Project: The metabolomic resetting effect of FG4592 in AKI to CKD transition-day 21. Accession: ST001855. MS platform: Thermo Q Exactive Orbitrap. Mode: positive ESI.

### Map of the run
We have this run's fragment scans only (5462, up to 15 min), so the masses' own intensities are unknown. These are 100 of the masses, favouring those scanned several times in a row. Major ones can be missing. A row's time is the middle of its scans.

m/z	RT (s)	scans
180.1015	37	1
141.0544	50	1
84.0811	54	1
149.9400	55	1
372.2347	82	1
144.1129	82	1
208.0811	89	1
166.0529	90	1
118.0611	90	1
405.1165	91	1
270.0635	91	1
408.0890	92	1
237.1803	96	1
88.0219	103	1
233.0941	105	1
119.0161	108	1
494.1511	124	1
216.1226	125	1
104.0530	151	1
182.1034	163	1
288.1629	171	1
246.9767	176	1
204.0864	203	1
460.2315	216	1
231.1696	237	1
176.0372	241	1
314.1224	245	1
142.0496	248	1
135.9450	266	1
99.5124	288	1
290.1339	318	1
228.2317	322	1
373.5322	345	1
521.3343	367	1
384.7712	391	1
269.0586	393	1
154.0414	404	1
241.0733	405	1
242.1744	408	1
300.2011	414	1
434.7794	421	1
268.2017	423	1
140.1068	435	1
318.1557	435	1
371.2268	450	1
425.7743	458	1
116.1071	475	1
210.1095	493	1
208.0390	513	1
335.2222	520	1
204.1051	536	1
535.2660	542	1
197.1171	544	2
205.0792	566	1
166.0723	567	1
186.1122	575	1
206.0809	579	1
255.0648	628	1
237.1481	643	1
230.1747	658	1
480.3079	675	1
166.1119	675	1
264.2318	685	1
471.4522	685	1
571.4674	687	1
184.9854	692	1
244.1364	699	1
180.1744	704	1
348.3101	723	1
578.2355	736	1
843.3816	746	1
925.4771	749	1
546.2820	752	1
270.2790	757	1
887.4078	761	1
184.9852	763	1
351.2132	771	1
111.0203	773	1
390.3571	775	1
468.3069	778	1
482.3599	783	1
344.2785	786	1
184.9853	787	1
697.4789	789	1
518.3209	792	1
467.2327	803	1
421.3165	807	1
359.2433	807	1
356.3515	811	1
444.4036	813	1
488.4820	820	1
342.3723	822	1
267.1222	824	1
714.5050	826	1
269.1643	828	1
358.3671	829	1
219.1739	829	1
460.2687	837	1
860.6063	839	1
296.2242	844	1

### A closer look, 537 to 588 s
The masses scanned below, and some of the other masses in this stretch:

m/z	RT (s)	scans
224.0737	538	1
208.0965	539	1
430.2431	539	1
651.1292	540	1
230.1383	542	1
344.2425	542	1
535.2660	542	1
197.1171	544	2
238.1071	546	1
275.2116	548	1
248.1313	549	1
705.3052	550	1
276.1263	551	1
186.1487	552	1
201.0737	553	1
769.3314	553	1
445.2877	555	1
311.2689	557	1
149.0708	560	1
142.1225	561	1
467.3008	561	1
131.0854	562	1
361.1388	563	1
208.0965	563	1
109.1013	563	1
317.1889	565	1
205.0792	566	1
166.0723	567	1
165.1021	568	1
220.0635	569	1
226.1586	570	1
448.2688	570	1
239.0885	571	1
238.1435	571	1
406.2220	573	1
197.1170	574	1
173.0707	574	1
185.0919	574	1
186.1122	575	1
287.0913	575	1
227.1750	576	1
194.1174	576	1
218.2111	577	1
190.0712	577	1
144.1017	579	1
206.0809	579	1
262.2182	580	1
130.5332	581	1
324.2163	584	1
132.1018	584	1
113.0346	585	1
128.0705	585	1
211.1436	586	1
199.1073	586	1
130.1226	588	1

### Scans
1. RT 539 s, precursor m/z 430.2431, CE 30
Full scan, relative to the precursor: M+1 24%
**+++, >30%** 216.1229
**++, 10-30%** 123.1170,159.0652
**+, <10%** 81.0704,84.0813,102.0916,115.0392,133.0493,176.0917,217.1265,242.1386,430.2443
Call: Ion formula C21H36NO8+; adduct and structure open. (p = 0.99)

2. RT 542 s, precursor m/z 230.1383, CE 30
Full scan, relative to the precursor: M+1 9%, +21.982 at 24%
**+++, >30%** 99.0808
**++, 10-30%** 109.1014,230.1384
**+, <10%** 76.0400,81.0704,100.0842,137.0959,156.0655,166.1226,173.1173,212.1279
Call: Ion formula C11H20NO4+; adduct and structure open. (p = 1.00)

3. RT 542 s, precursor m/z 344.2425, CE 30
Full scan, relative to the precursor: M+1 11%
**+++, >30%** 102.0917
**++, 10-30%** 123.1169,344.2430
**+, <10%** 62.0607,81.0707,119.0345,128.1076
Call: C18H34NO5+; most likely C18H33NO5 as [M+H]+. No structure assigned. (p = 0.98). Likely class: Fatty Acyls.
Candidates for C18H33NO5 [M+H]+, with the chance of each: CCCOC(=O)CCC(=O)OC1CC(C)(C)N(CCO)C(C)(C)C1 (in silico) 0.07; CC(C)OC(=O)CCC(=O)OC1CC(C)(C)N(CCO)C(C)(C)C1 (in silico) 0.04; none of these 0.89

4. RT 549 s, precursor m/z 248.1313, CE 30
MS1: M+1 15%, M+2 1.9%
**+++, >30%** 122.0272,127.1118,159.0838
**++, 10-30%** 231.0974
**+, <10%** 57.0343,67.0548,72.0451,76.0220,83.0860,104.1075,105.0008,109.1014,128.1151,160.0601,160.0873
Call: C11H22NO3S+; most likely C11H21NO3S as [M+H]+. No structure assigned. (p = 0.98).
Candidates for C11H21NO3S [M+H]+, with the chance of each: CCCCCC(=O)CCSCC(N)C(=O)O (in silico) 0.10; none of these 0.90

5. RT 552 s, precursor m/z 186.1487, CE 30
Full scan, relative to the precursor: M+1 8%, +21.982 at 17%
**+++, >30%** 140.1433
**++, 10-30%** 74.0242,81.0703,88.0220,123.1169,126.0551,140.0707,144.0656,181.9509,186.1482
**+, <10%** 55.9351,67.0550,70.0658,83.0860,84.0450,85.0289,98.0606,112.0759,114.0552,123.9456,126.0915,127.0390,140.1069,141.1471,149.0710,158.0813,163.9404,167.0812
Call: C10H20NO2+; most likely C10H19NO2 as [M+H]+. No structure assigned. (p = 0.96).
Candidates for C10H19NO2 [M+H]+, with the chance of each: 5-pentylpyrrolidine-2-carboxylic acid, CCCCCC1CCC(C(=O)O)N1 0.13; 2-aminodec-4-enoic acid, CCCCCC=CCC(N)C(=O)O 0.11; none of these 0.76

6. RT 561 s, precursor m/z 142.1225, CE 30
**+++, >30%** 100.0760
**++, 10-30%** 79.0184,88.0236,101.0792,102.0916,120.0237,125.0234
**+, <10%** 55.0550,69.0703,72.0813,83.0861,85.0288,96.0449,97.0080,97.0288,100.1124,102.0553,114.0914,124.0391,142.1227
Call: Ion formula C8H16NO+; adduct and structure open. (p = 0.93)

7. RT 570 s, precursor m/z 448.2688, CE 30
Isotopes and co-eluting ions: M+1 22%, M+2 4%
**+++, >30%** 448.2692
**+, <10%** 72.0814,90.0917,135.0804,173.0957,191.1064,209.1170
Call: Ion formula probably C25H38NO6+. (p = 0.85) Likely class: Benzene and substituted derivatives.

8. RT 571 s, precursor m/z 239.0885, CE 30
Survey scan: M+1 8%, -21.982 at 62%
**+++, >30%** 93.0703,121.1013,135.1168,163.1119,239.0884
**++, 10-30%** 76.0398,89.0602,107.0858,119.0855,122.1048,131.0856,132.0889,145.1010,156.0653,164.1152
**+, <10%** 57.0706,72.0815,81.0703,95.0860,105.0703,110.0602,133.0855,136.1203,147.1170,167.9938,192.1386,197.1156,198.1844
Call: Ion formula C10H16NaO5+; adduct and structure open. Another ion of the same compound would help confirm this. (p = 0.97)

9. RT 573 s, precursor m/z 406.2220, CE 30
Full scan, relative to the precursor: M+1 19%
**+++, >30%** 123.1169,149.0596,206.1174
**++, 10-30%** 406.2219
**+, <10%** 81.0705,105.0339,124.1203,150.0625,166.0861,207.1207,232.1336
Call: Ion formula probably C22H32NO6+. (p = 0.77)

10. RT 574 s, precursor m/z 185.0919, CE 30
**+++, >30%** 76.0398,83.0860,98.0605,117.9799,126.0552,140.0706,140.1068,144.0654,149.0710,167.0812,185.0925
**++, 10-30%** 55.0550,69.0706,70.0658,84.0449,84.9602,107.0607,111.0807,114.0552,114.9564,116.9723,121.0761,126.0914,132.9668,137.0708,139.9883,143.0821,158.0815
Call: Ion formula C8H13N2O3+; adduct and structure open. (p = 0.99)

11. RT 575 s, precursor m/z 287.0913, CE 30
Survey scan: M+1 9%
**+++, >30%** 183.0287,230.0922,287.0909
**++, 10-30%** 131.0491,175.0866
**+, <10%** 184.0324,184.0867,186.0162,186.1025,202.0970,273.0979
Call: C16H15O5+; most likely C16H14O5 as [M+H]+. No structure assigned. (p = 0.96)

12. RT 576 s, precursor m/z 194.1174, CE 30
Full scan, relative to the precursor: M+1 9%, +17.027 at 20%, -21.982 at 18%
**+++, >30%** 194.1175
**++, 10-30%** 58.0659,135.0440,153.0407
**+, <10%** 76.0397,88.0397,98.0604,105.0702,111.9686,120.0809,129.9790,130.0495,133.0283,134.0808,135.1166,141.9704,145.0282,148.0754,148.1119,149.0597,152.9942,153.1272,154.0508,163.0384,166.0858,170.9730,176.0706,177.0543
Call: Ion formula C11H16NO2+; adduct and structure open. (p = 0.99)

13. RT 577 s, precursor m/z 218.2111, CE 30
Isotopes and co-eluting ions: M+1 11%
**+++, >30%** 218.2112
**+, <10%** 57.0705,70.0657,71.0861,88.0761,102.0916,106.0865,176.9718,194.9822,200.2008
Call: Ion formula C12H28NO2+; adduct and structure open. (p = 1.00)

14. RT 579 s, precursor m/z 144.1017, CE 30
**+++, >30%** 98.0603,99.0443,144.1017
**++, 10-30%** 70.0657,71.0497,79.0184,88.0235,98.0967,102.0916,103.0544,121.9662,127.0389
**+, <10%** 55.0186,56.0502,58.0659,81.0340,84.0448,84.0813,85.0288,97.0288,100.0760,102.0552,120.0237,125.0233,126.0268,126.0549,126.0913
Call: Ion formula C7H14NO2+; adduct and structure open. (p = 0.99)

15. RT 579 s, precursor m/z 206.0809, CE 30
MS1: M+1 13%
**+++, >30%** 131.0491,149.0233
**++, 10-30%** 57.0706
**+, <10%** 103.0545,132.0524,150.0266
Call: Ion formula C11H12NO3+; adduct and structure open. (p = 1.00)

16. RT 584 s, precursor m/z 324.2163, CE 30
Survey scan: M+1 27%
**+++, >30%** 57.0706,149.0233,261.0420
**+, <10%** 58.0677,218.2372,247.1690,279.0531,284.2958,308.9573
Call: C18H30NO4+; most likely C18H26O4 as [M+NH4]+. No structure assigned. (p = 0.95).
Candidates for C18H26O4 [M+NH4]+, with the chance of each: Dipentyl phthalate, CCCCCOC(=O)c1ccccc1C(=O)OCCCCC 0.17; CC(C)CCCOC(=O)c1ccccc1C(=O)OCC(C)C 0.15; 1-O-hexyl 2-O-(2-methylpropyl) benzene-1,2-dicarboxylate, CCCCCCOC(=O)c1ccccc1C(=O)OCC(C)C 0.07; Monoisodecyl phthalate, CC(C)CCCCCCCOC(=O)c1ccccc1C(=O)O 0.06; Diisopentyl phthalate, CC(C)CCOC(=O)c1ccccc1C(=O)OCCC(C)C 0.05; none of these 0.50

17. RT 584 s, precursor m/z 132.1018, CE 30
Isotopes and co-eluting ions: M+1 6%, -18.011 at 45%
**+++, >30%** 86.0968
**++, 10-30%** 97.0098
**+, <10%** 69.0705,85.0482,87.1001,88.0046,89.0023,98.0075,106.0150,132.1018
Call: C6H14NO2+; most likely C6H13NO2 as [M+H]+. No structure assigned. (p = 0.99).
Candidates for C6H13NO2 [M+H]+, with the chance of each: Leucine, CC(C)CC(N)C(=O)O 0.13; Isoleucine, CCC(C)C(N)C(=O)O 0.06; Norleucine, CCCCC(N)C(=O)O 0.04; none of these 0.77

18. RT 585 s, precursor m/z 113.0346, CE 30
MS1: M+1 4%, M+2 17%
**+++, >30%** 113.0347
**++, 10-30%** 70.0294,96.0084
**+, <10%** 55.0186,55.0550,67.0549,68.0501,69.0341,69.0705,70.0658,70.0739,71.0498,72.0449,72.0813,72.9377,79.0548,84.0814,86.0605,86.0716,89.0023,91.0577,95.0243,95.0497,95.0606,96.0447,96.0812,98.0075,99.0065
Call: C4H5N2O2+; most likely C4H4N2O2 as [M+H]+. No structure assigned. (p = 0.99).
Candidates for C4H4N2O2 [M+H]+, with the chance of each: Uracil, O=c1cc[nH]c(=O)[nH]1 0.28; none of these 0.72

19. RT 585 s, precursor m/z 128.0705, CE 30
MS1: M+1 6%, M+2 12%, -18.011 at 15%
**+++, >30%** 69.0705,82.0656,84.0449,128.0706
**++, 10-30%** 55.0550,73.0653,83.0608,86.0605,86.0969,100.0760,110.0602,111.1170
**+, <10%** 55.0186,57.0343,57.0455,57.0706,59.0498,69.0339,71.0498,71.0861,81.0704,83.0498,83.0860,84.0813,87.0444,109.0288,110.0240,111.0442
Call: Ion formula C6H10NO2+; adduct and structure open. (p = 1.00)

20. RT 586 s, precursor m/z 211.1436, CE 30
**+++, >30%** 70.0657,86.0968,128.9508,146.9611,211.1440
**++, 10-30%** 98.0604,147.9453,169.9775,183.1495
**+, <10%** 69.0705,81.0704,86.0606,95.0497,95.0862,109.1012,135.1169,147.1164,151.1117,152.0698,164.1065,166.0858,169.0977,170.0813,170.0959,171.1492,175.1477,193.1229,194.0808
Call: C11H19N2O2+; most likely C11H18N2O2 as [M+H]+. No structure assigned. (p = 0.95).
Candidates for C11H18N2O2 [M+H]+, with the chance of each: Cyclo(proline-leucine), CC(C)CC1NC(=O)C2CCCN2C1=O 0.11; none of these 0.89

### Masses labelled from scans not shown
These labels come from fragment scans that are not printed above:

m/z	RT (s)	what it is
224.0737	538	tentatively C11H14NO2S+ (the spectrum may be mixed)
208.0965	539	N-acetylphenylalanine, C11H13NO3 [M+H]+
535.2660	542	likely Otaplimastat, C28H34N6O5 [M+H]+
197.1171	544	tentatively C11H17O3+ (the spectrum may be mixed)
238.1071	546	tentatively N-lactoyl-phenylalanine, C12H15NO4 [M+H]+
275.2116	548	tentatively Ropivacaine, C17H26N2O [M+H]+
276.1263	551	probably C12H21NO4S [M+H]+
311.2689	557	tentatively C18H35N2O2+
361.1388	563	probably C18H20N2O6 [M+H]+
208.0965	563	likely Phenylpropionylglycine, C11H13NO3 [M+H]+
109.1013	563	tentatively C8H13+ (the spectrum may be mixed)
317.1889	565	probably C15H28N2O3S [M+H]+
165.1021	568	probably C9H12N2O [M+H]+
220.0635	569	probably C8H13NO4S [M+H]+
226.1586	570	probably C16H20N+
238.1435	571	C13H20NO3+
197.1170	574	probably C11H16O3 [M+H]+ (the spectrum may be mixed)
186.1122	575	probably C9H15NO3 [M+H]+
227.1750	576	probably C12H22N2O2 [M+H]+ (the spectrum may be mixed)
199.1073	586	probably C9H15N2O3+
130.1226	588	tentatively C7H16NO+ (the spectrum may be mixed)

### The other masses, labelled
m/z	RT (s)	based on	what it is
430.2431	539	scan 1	C21H36NO8+
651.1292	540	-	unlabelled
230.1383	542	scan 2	C11H20NO4+
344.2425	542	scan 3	probably C18H33NO5 [M+H]+
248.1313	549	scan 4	probably C11H21NO3S [M+H]+
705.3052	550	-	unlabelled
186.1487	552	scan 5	probably C10H19NO2 [M+H]+
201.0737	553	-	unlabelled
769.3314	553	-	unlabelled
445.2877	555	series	probably a PEG-type polymer or detergent, one of a series 44.026 Da apart in neutral mass
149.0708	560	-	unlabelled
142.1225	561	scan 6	C8H16NO+
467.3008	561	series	probably a PEG-type polymer or detergent, one of a series 44.026 Da apart in neutral mass
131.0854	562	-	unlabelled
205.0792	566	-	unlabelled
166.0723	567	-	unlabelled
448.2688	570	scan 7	tentatively C25H38NO6+
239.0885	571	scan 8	probably C10H16NaO5+
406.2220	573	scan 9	tentatively C22H32NO6+
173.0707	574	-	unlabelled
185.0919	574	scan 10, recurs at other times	C8H13N2O3+ (perhaps background, or a peak's tail)
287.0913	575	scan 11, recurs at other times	probably C16H14O5 [M+H]+ (perhaps background, or a peak's tail)
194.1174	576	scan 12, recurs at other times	C11H16NO2+ (perhaps background, or a peak's tail)
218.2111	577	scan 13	C12H28NO2+, in a PEG-type series, so probably a contaminant
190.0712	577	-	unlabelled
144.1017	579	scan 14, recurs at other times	C7H14NO2+ (perhaps background, or a peak's tail)
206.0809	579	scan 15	C11H12NO3+
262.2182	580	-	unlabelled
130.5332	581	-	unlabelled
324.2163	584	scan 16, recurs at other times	probably C18H26O4 [M+NH4]+ (perhaps background, or a peak's tail)
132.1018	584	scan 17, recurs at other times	probably C6H13NO2 [M+H]+ (perhaps background, or a peak's tail)
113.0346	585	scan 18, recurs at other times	probably C4H4N2O2 [M+H]+ (perhaps background, or a peak's tail)
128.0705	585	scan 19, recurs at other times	C6H10NO2+ (perhaps background, or a peak's tail)
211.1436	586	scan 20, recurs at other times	probably C11H18N2O2 [M+H]+ (perhaps background, or a peak's tail)